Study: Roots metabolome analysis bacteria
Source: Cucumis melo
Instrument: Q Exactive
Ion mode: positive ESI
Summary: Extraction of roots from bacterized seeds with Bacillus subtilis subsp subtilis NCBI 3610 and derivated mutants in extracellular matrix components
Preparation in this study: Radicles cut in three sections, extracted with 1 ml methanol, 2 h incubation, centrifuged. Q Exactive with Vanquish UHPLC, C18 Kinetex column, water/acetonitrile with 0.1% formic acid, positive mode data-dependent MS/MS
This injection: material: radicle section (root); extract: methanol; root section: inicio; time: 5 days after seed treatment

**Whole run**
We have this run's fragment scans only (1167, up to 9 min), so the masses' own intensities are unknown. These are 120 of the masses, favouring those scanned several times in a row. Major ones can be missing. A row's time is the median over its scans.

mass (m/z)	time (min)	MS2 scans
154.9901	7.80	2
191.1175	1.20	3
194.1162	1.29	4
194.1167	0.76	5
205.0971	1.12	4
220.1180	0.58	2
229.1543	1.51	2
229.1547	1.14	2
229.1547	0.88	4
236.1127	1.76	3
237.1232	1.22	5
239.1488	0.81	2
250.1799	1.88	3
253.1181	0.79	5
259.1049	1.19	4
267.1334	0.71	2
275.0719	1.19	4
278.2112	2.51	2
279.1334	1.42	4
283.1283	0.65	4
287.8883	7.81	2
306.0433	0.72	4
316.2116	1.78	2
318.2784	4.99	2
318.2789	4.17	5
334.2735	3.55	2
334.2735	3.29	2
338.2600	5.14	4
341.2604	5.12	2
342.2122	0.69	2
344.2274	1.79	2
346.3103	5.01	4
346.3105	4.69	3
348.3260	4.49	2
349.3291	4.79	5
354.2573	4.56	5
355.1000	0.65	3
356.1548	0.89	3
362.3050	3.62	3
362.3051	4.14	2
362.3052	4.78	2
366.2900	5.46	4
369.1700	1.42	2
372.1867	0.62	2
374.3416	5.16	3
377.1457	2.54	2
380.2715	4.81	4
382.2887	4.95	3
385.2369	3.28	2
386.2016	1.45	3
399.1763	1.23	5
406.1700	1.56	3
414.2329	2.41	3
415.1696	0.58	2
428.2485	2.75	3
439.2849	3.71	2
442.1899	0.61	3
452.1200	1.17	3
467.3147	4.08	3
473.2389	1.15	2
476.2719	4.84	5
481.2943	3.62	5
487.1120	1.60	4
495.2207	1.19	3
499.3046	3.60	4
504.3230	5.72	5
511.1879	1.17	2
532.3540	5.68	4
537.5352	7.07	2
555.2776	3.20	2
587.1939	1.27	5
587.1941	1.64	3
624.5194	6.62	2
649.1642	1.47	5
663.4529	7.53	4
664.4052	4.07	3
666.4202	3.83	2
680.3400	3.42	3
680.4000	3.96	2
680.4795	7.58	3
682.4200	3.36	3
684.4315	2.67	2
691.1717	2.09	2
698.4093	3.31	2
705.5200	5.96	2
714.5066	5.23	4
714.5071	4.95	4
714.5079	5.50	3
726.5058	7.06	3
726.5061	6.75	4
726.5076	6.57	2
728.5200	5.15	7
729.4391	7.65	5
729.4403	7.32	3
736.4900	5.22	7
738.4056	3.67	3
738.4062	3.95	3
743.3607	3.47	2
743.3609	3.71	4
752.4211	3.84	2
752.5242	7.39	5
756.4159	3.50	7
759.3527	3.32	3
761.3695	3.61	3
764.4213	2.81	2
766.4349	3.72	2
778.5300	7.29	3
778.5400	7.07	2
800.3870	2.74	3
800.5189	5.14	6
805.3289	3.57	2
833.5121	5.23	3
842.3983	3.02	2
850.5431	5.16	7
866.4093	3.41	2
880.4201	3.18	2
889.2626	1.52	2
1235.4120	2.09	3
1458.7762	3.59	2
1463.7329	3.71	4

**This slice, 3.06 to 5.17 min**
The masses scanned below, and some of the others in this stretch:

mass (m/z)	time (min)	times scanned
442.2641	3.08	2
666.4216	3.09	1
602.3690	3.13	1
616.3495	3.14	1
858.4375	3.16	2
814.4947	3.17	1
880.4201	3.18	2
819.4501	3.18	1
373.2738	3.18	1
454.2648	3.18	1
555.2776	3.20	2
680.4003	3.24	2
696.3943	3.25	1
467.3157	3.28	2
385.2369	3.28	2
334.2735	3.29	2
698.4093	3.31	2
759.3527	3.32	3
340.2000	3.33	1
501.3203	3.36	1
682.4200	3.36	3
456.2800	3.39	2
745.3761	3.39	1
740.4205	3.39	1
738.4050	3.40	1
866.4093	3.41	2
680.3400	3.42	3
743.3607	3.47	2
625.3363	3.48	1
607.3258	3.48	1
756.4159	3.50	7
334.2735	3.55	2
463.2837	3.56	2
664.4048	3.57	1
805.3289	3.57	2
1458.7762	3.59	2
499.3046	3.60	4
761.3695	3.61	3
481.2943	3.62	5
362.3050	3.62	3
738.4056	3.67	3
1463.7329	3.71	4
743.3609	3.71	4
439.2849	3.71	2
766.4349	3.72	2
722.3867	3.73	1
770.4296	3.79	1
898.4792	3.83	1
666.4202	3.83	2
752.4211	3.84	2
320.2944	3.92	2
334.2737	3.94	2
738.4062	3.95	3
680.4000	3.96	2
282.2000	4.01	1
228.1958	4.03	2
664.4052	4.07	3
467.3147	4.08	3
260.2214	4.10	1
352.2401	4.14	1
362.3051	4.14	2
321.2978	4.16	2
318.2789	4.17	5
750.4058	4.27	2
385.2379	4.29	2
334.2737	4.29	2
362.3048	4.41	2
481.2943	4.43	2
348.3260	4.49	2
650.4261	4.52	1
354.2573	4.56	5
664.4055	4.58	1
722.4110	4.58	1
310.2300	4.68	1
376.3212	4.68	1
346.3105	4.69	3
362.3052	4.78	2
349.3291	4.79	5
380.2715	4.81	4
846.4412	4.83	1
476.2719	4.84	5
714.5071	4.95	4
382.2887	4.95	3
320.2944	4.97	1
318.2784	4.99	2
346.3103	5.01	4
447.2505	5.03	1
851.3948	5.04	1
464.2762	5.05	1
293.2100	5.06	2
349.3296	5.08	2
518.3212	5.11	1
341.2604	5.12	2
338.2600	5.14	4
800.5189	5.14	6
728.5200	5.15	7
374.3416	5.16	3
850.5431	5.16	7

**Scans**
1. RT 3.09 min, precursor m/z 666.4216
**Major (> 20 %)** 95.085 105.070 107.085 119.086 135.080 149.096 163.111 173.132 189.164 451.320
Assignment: Likely formula C36H56O10 ([M+NH4]+, ion C36H60NO10+). (p = 0.93)

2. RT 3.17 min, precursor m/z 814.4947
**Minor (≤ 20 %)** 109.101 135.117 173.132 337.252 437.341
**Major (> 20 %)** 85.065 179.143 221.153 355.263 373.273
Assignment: Likely formula C42H68O14 ([M+NH4]+, ion C42H72NO14+). (p = 0.91) Likely class: Steroids and steroid derivatives. Another ion of the same compound would help confirm this.

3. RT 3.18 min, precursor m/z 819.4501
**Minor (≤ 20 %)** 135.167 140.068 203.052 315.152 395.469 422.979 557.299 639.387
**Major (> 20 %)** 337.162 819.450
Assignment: Comes out with scan 2, and the two masses fit one molecule, C42H68O14, as [M+NH4]+ there and [M+Na]+ here. So this ion is probably C42H68NaO14+.
Possible structures for C42H68O14 [M+Na]+ (probability): Gratioside, CC(C)(OC1OC(CO)C(O)C(O)C1O)C1CCC(C)(C2CCC3(C)C4CC=C5C(CCC(OC6OC(CO)C(O)C(O)C6O)C5(C)C)C4(C)C(=O)CC23C)O1 12%; CC(=CCCC(C)(O)C1CCC2(C)C3CC=C4C(CCC(OC5OC(CO)C(O)C(O)C5O)C4(C)C)C3(C)C(=O)CC12C)COC1OC(CO)C(O)C(O)C1O 6%; none of these 82%

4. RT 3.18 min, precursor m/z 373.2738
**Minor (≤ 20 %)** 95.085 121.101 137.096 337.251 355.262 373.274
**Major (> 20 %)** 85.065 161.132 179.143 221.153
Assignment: Composition C24H37O3+; not identified further. (p = 0.99) Likely class: Steroids and steroid derivatives.

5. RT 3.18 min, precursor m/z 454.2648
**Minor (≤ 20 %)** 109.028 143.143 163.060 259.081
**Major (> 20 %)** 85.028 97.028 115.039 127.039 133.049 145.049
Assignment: Likely formula C20H36O10 ([M+NH4]+, ion C20H40NO10+). (p = 0.99)

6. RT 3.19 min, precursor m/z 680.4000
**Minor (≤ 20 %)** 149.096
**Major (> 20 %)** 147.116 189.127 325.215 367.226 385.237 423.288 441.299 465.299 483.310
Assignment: Likely formula C36H54O11 ([M+NH4]+, ion C36H58NO11+). (p = 0.94) Likely class: Steroids and steroid derivatives.

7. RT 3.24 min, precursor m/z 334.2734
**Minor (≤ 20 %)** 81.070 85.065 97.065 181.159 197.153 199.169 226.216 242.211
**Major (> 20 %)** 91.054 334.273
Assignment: Composition C21H36NO2+; not identified further. (p = 0.99)

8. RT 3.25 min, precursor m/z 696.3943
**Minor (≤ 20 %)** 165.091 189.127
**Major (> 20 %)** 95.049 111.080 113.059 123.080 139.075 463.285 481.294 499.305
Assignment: C36H54O12, [M+NH4]+: arvenin III or an isomer (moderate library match). CC(C)(O)C=CC(=O)C(C)(O)C1C(O)CC2(C)C3CC=C4C(CC(OC5OC(CO)C(O)C(O)C5O)C(=O)C4(C)C)C3(C)C(=O)CC12C. Class: Steroids and steroid derivatives.

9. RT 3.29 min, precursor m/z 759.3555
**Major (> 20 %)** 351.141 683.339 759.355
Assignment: Composition C38H56NaO14+; not identified further. (p = 0.97) Likely class: Steroids and steroid derivatives.

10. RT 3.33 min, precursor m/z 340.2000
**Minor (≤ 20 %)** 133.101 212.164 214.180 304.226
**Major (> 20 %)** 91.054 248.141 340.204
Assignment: Fragments with one fitting formula: 133.101 C10H13+, 91.054 C7H7+.

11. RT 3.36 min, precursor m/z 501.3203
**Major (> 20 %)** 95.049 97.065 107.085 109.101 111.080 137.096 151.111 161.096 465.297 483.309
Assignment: Composition C30H45O6+; not identified further. (p = 1.00) Likely class: Steroids and steroid derivatives.

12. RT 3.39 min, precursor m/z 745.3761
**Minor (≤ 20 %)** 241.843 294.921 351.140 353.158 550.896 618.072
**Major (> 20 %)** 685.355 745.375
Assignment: [M+Na]+ of C38H58O13; a weak lead is CC(=O)OC(C)(C)C=CC(=O)C(C)(O)C1C(O)CC2(C)C3CC=C4C(CC(OC5OC(CO)C(O)C(O)C5O)C(O)C4(C)C)C3(C)C(=O)CC12C or something close to it. (p = 0.51). Likely class: Steroids and steroid derivatives.
Possible structures for C38H58O13 [M+Na]+ (probability): CC(=O)OC(C)(C)C=CC(=O)C(C)(O)C1C(O)CC2(C)C3CC=C4C(CC(OC5OC(CO)C(O)C(O)C5O)C(O)C4(C)C)C3(C)C(=O)CC12C 37%; CC(=O)OC(C)(C)C=CC(=O)C(C)(O)C1C(O)CC2(C)C3CC=C4C(CC(O)C(OC5OC(CO)C(O)C(O)C5O)C4(C)C)C3(C)C(=O)CC12C (in silico) 4%; none of these 59%

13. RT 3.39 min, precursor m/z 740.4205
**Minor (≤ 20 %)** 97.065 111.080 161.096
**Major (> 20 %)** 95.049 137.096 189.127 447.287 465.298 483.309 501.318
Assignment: Elutes with scan 12, and together they fit one molecule, C38H58O13, as [M+Na]+ there and [M+NH4]+ here. So this ion is probably C38H62NO13+.
Possible structures for C38H58O13 [M+NH4]+ (probability): CC(=O)OC(C)(C)C=CC(=O)C(C)(O)C1C(O)CC2(C)C3CC=C4C(CC(OC5OC(CO)C(O)C(O)C5O)C(O)C4(C)C)C3(C)C(=O)CC12C 20%; none of these 80%

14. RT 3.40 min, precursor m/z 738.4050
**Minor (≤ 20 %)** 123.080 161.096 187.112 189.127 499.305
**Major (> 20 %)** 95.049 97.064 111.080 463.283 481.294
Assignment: C38H56O13, [M+NH4]+: Cucurbitacin B 2-O-beta-D-glucoside or an isomer (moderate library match). CC(=O)OC(C)(C)C=CC(=O)C(C)(O)C1C(O)CC2(C)C3CC=C4C(CC(OC5OC(CO)C(O)C(O)C5O)C(=O)C4(C)C)C3(C)C(=O)CC12C. Class: Lipids and lipid-like molecules > Steroids and steroid derivatives.

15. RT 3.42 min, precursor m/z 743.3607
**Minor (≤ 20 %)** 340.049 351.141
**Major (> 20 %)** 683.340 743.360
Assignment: Appears at about the same time as scan 14, and together they fit one molecule, C38H56O13, as [M+NH4]+ there and [M+Na]+ here. The ion is then C38H56NaO13+.

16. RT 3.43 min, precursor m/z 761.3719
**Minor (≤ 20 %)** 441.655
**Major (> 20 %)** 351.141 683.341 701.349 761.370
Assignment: Likely formula C38H58O14 ([M+Na]+, ion C38H58NaO14+). (p = 0.98). Likely class: Steroids and steroid derivatives.
Possible structures for C38H58O14 [M+Na]+ (probability): CC(=O)OC(C)(C)C=CC(=O)C(C)(O)C1C(O)CC2(C)C3C(O)C=C4C(CC(OC5OC(CO)C(O)C(O)C5O)C(O)C4(C)C)C3(C)C(=O)CC12C (in silico) 10%; none of these 90%

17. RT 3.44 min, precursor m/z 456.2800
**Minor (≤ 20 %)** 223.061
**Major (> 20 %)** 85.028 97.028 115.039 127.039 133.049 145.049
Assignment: [M+NH4]+ of C20H38O10; a weak lead is CCCCCCCCOC1OC(COC2OC(C)C(O)C(O)C2O)C(O)C(O)C1O or something close to it. (p = 0.52) Likely class: Fatty Acyls.

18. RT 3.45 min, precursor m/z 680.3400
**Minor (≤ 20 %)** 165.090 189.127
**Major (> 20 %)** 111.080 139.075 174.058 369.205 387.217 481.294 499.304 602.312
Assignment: Fragments with one fitting formula: 111.080 C7H11O+.

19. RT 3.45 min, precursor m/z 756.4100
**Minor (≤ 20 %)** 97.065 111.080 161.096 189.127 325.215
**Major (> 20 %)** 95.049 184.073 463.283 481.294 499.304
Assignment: Formula candidates: C45H58NO9+, score 0.32. Fragments with one fitting formula: 111.080 C7H11O+, 97.065 C6H9O+, 95.049 C6H7O+.

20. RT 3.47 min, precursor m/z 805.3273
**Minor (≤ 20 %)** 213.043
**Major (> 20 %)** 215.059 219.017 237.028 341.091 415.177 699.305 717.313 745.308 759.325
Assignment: Mass differences fit C2H4O2 to 745.308.

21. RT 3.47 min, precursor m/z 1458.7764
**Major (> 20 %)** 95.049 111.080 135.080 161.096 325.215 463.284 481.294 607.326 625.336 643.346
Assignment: [2M+NH4]+ of C38H56O13; a weak lead is Cucurbitacin B 2-O-beta-D-glucoside, CC(=O)OC(C)(C)C=CC(=O)C(C)(O)C1C(O)CC2(C)C3CC=C4C(CC(OC5OC(CO)C(O)C(O)C5O)C(=O)C4(C)C)C3(C)C(=O)CC12C or something close to it. (p = 0.56) Likely class: Steroids and steroid derivatives. Another ion of the same compound would help confirm this.

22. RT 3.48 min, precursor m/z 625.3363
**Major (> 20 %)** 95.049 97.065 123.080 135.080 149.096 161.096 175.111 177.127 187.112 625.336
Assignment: Composition C36H49O9+; not identified further. (p = 0.91)

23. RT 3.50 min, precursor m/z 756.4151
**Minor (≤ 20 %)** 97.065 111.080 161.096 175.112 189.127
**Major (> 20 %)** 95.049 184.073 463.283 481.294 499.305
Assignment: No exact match. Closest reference: Cucurbitacin B 2-O-beta-D-glucoside, CC(=O)OC(C)(C)C=CC(=O)C(C)(O)C1C(O)CC2(C)C3CC=C4C(CC(OC5OC(CO)C(O)C(O)C5O)C(=O)C4(C)C)C3(C)C(=O)CC12C ([M+NH4]+ 738.4059), shifted by +18.0106 (+H2O). Ion formula C38H62NO14+. The scaffold is a hypothesis.

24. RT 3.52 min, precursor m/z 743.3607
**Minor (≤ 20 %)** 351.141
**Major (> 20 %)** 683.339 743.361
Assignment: Elutes with scan 14, and together they fit one molecule, C38H56O13, as [M+NH4]+ there and [M+Na]+ here. The ion is then C38H56NaO13+.

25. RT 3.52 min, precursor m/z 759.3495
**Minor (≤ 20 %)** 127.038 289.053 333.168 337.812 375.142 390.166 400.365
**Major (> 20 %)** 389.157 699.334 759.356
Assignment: Formula candidates: C45H52NaO9+, score 0.15.

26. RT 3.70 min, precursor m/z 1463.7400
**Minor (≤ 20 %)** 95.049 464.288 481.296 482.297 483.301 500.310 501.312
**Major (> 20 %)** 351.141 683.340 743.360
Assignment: Best ion formula, uncertain: C76H112NaO26+. Much of the strong signal is not assigned to this ion.

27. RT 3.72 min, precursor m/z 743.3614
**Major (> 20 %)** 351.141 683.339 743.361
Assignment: Likely Cucurbitacin B 2-O-beta-D-glucoside, CC(=O)OC(C)(C)C=CC(=O)C(C)(O)C1C(O)CC2(C)C3CC=C4C(CC(OC5OC(CO)C(O)C(O)C5O)C(=O)C4(C)C)C3(C)C(=O)CC12C or a close isomer (C38H56O13, [M+Na]+). (p = 0.87). Likely class: Steroids and steroid derivatives.
Possible structures for C38H56O13 [M+Na]+ (probability): Cucurbitacin B 2-O-beta-D-glucoside, CC(=O)OC(C)(C)C=CC(=O)C(C)(O)C1C(O)CC2(C)C3CC=C4C(CC(OC5OC(CO)C(O)C(O)C5O)C(=O)C4(C)C)C3(C)C(=O)CC12C 49%; CC(=O)OC(C)(C)C=CC(=O)C(C)(O)C1C(OC2OC(CO)C(O)C(O)C2O)CC2(C)C3CC=C4C(CC(O)C(=O)C4(C)C)C3(C)C(=O)CC12C 5%; CC(=O)OC(C)(C)C=CC(=O)C(C)(O)C1C(O)CC2(C)C3CC=C4C(CC5OC6OC(CO)C(O)C(O)C6OC5(O)C4(C)C)C3(C)C(=O)CC12C 5%; none of these 41%

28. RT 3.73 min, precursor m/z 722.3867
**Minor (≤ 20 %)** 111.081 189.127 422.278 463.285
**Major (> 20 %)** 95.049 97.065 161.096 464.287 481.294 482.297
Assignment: Fragments with one fitting formula: 111.081 C7H11O+, 97.065 C6H9O+, 95.049 C6H7O+.

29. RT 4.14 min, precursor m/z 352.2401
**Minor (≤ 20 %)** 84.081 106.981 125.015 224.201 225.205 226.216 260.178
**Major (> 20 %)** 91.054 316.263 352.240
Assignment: Formula candidates: C21H35ClNO+, score 0.09. Mass differences fit HCl to 316.263. Fragments with one fitting formula: 91.054 C7H7+.

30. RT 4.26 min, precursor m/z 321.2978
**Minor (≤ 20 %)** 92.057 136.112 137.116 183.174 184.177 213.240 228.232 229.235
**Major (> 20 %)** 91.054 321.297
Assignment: Best ion formula, uncertain: C21H38NO+. The selected precursor is its M+1 isotope peak. (p = 0.70)

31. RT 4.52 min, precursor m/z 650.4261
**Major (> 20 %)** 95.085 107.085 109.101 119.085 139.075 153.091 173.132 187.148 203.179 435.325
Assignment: Likely formula C36H56O9 ([M+NH4]+, ion C36H60NO9+). (p = 0.85) Likely class: Prenol lipids.

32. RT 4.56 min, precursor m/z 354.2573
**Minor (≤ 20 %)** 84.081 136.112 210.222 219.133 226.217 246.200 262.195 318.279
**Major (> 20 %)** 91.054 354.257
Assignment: Formula candidates: C19H36N3OS+, score 0.13. Fragments with one fitting formula: 91.054 C7H7+, 84.081 C5H10N+.

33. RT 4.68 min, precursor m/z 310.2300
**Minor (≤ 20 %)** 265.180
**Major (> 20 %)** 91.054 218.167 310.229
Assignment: Likely formula C19H32ClN ([M+H]+, ion C19H33ClN+). (p = 0.86).
Possible structures (probability): N-benzyl-12-chlorododecan-1-amine, ClCCCCCCCCCCCCNCc1ccccc1 as [M+H]+ 8%; benzyl-(chloromethyl)-decyl-methylazanium, CCCCCCCCCC[N+](C)(CCl)Cc1ccccc1 as [M]+ 4%; none of these 88%

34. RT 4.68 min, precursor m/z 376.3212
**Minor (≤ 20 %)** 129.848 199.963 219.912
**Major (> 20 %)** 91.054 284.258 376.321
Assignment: Likely formula C24H41NO2 ([M+H]+, ion C24H42NO2+). (p = 0.89)

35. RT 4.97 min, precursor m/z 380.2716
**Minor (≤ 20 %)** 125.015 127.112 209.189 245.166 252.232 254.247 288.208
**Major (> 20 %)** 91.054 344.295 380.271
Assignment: Mass differences fit HCl to 344.295. Fragments with one fitting formula: 127.112 C8H15O+, 91.054 C7H7+.

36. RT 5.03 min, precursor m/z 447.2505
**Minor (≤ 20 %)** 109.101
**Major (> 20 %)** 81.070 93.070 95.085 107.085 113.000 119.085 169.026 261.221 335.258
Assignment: Likely formula C22H39O7P ([M+H]+, ion C22H40O7P+). (p = 0.98). Likely class: Glycerophospholipids.
Possible structures for C22H39O7P [M+H]+ (probability): CCC=CCC=CCC=CCCCCCCCC(=O)OCC(O)COP(=O)(O)OC (in silico) 11%; CCC=CCC=CCC=CCCCCCCCC(=O)OC(CO)COP(=O)(O)OC (in silico) 4%; none of these 85%

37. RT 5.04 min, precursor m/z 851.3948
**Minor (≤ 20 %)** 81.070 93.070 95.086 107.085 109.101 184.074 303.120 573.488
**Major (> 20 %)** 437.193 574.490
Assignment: Fragments with one fitting formula: 95.086 C7H11+, 81.070 C6H9+.

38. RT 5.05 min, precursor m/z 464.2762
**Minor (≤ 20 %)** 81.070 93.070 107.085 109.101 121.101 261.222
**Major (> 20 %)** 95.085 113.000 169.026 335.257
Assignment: Comes out with scan 36, and the two masses fit one molecule, C22H39O7P, as [M+H]+ there and [M+NH4]+ here. That would make the ion C22H43NO7P+.
Possible structures for C22H39O7P [M+NH4]+ (probability): CCC=CCC=CCC=CCCCCCCCC(=O)OCC(O)COP(=O)(O)OC (in silico) 16%; CCC=CCC=CCC=CCCCCCCCC(=O)OC(CO)COP(=O)(O)OC (in silico) 3%; none of these 81%

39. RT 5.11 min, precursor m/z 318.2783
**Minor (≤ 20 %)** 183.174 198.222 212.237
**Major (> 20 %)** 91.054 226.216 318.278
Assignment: Composition C21H36NO+; not identified further. (p = 1.00) Likely class: Benzene and substituted derivatives.

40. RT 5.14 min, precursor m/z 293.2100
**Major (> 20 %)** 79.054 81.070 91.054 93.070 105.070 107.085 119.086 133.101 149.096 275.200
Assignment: Composition C18H29O3+; not identified further. (p = 1.00)

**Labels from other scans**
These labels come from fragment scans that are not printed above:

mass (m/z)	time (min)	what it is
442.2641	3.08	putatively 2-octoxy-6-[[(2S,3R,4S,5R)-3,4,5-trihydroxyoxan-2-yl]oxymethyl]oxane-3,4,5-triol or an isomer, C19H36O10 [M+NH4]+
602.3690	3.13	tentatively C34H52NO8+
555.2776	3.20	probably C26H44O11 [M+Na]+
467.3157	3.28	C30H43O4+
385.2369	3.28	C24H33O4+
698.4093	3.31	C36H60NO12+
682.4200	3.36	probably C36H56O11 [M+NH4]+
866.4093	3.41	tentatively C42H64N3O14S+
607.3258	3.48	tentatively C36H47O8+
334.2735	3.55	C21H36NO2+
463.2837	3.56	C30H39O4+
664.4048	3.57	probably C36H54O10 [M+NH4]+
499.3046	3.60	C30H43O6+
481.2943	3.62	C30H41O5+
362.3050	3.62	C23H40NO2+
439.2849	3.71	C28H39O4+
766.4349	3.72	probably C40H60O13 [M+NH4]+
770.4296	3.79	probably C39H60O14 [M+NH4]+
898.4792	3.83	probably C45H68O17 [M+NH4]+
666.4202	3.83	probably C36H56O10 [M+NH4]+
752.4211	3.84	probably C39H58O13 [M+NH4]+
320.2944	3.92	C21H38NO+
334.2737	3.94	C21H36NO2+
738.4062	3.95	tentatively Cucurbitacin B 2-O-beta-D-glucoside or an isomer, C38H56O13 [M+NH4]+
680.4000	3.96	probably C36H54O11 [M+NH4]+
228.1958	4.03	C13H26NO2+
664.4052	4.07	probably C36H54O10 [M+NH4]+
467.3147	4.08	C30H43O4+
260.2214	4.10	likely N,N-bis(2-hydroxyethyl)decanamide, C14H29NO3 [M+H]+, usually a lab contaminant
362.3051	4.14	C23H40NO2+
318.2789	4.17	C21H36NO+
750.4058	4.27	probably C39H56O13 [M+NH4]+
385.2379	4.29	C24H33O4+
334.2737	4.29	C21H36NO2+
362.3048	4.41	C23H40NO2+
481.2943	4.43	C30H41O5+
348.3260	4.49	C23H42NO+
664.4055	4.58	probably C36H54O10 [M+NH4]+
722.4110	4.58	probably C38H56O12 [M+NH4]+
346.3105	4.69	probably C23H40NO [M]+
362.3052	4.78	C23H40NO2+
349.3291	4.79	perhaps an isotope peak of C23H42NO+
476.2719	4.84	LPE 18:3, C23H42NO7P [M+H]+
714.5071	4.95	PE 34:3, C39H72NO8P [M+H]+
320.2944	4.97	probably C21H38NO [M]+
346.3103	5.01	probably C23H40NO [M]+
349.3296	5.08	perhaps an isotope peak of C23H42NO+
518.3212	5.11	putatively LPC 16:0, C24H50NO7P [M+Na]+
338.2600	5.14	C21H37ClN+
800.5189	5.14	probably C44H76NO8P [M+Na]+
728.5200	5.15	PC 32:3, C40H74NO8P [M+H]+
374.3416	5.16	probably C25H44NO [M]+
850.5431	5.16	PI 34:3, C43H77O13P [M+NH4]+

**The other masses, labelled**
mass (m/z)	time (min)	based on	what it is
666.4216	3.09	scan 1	probably C36H56O10 [M+NH4]+
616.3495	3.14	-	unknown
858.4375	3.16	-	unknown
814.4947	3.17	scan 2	probably C42H68O14 [M+NH4]+
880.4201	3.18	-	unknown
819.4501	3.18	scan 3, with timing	probably [M+Na]+ of the molecule that gives 814.4947 (C42H68O14)
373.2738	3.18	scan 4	C24H37O3+
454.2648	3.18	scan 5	probably C20H36O10 [M+NH4]+
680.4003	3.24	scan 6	probably C36H54O11 [M+NH4]+
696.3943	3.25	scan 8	tentatively arvenin III or an isomer, C36H54O12 [M+NH4]+
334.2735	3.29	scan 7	C21H36NO2+
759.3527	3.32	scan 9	C38H56NaO14+
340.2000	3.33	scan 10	unknown
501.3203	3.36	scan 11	C30H45O6+
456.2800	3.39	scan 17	tentatively CCCCCCCCOC1OC(COC2OC(C)C(O)C(O)C2O)C(O)C(O)C1O or an isomer, C20H38O10 [M+NH4]+
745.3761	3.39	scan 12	tentatively CC(=O)OC(C)(C)C=CC(=O)C(C)(O)C1C(O)CC2(C)C3CC=C4C(CC(OC5OC(CO)C(O)C(O)C5O)C(O)C4(C)C)C3(C)C(=O)CC12C or an isomer, C38H58O13 [M+Na]+
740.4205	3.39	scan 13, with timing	probably [M+NH4]+ of the molecule that gives 745.3761 (C38H58O13)
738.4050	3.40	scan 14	tentatively Cucurbitacin B 2-O-beta-D-glucoside or an isomer, C38H56O13 [M+NH4]+
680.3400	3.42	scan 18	unknown
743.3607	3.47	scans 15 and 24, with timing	probably [M+Na]+ of the molecule that gives 738.4050 (tentatively Cucurbitacin B 2-O-beta-D-glucoside or an isomer)
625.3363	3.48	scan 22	C36H49O9+
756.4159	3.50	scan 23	C38H62NO14+
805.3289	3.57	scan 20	unknown
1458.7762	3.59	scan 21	tentatively Cucurbitacin B 2-O-beta-D-glucoside or an isomer, C38H56O13 [2M+NH4]+
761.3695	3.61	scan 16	probably C38H58O14 [M+Na]+
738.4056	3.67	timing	probably [M+NH4]+ of the molecule that gives 743.3609 (likely Cucurbitacin B 2-O-beta-D-glucoside or an isomer)
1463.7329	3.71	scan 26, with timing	probably [2M+Na]+ of the molecule that gives 743.3609 (likely Cucurbitacin B 2-O-beta-D-glucoside or an isomer)
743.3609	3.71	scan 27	likely Cucurbitacin B 2-O-beta-D-glucoside or an isomer, C38H56O13 [M+Na]+
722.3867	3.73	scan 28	unknown
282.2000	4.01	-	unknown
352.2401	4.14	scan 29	unknown
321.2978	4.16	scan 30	perhaps an isotope peak of C21H38NO+
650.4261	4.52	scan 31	probably C36H56O9 [M+NH4]+
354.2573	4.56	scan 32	unknown
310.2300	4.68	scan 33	probably C19H32ClN [M+H]+
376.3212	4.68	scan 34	probably C24H41NO2 [M+H]+
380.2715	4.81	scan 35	unknown
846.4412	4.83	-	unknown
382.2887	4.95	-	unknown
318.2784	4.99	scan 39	C21H36NO+
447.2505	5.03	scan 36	probably C22H39O7P [M+H]+
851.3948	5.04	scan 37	unknown
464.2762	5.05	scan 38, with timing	probably [M+NH4]+ of the molecule that gives 447.2505 (C22H39O7P)
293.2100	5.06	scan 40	C18H29O3+
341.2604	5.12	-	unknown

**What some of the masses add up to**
- At 3.17 min, 2 masses probably come from one molecule, C42H68O14: 814.4947 [M+NH4]+ and 819.4501 [M+Na]+.
- At 3.39 min, 2 masses probably come from one molecule, tentatively CC(=O)OC(C)(C)C=CC(=O)C(C)(O)C1C(O)CC2(C)C3CC=C4C(CC(OC5OC(CO)C(O)C(O)C5O)C(O)C4(C)C)C3(C)C(=O)CC12C or an isomer (C38H58O13): 745.3761 [M+Na]+ and 740.4205 [M+NH4]+.
- At 3.40 min, 2 masses probably come from one molecule, tentatively Cucurbitacin B 2-O-beta-D-glucoside or an isomer (C38H56O13): 738.4050 [M+NH4]+ and 743.3607 [M+Na]+.
- At 3.71 min, 3 masses probably come from one molecule, likely Cucurbitacin B 2-O-beta-D-glucoside or an isomer (C38H56O13): 743.3609 [M+Na]+, 738.4056 [M+NH4]+ and 1463.7329 [2M+Na]+.
- At 5.03 min, 2 masses probably come from one molecule, C22H39O7P: 447.2505 [M+H]+ and 464.2762 [M+NH4]+.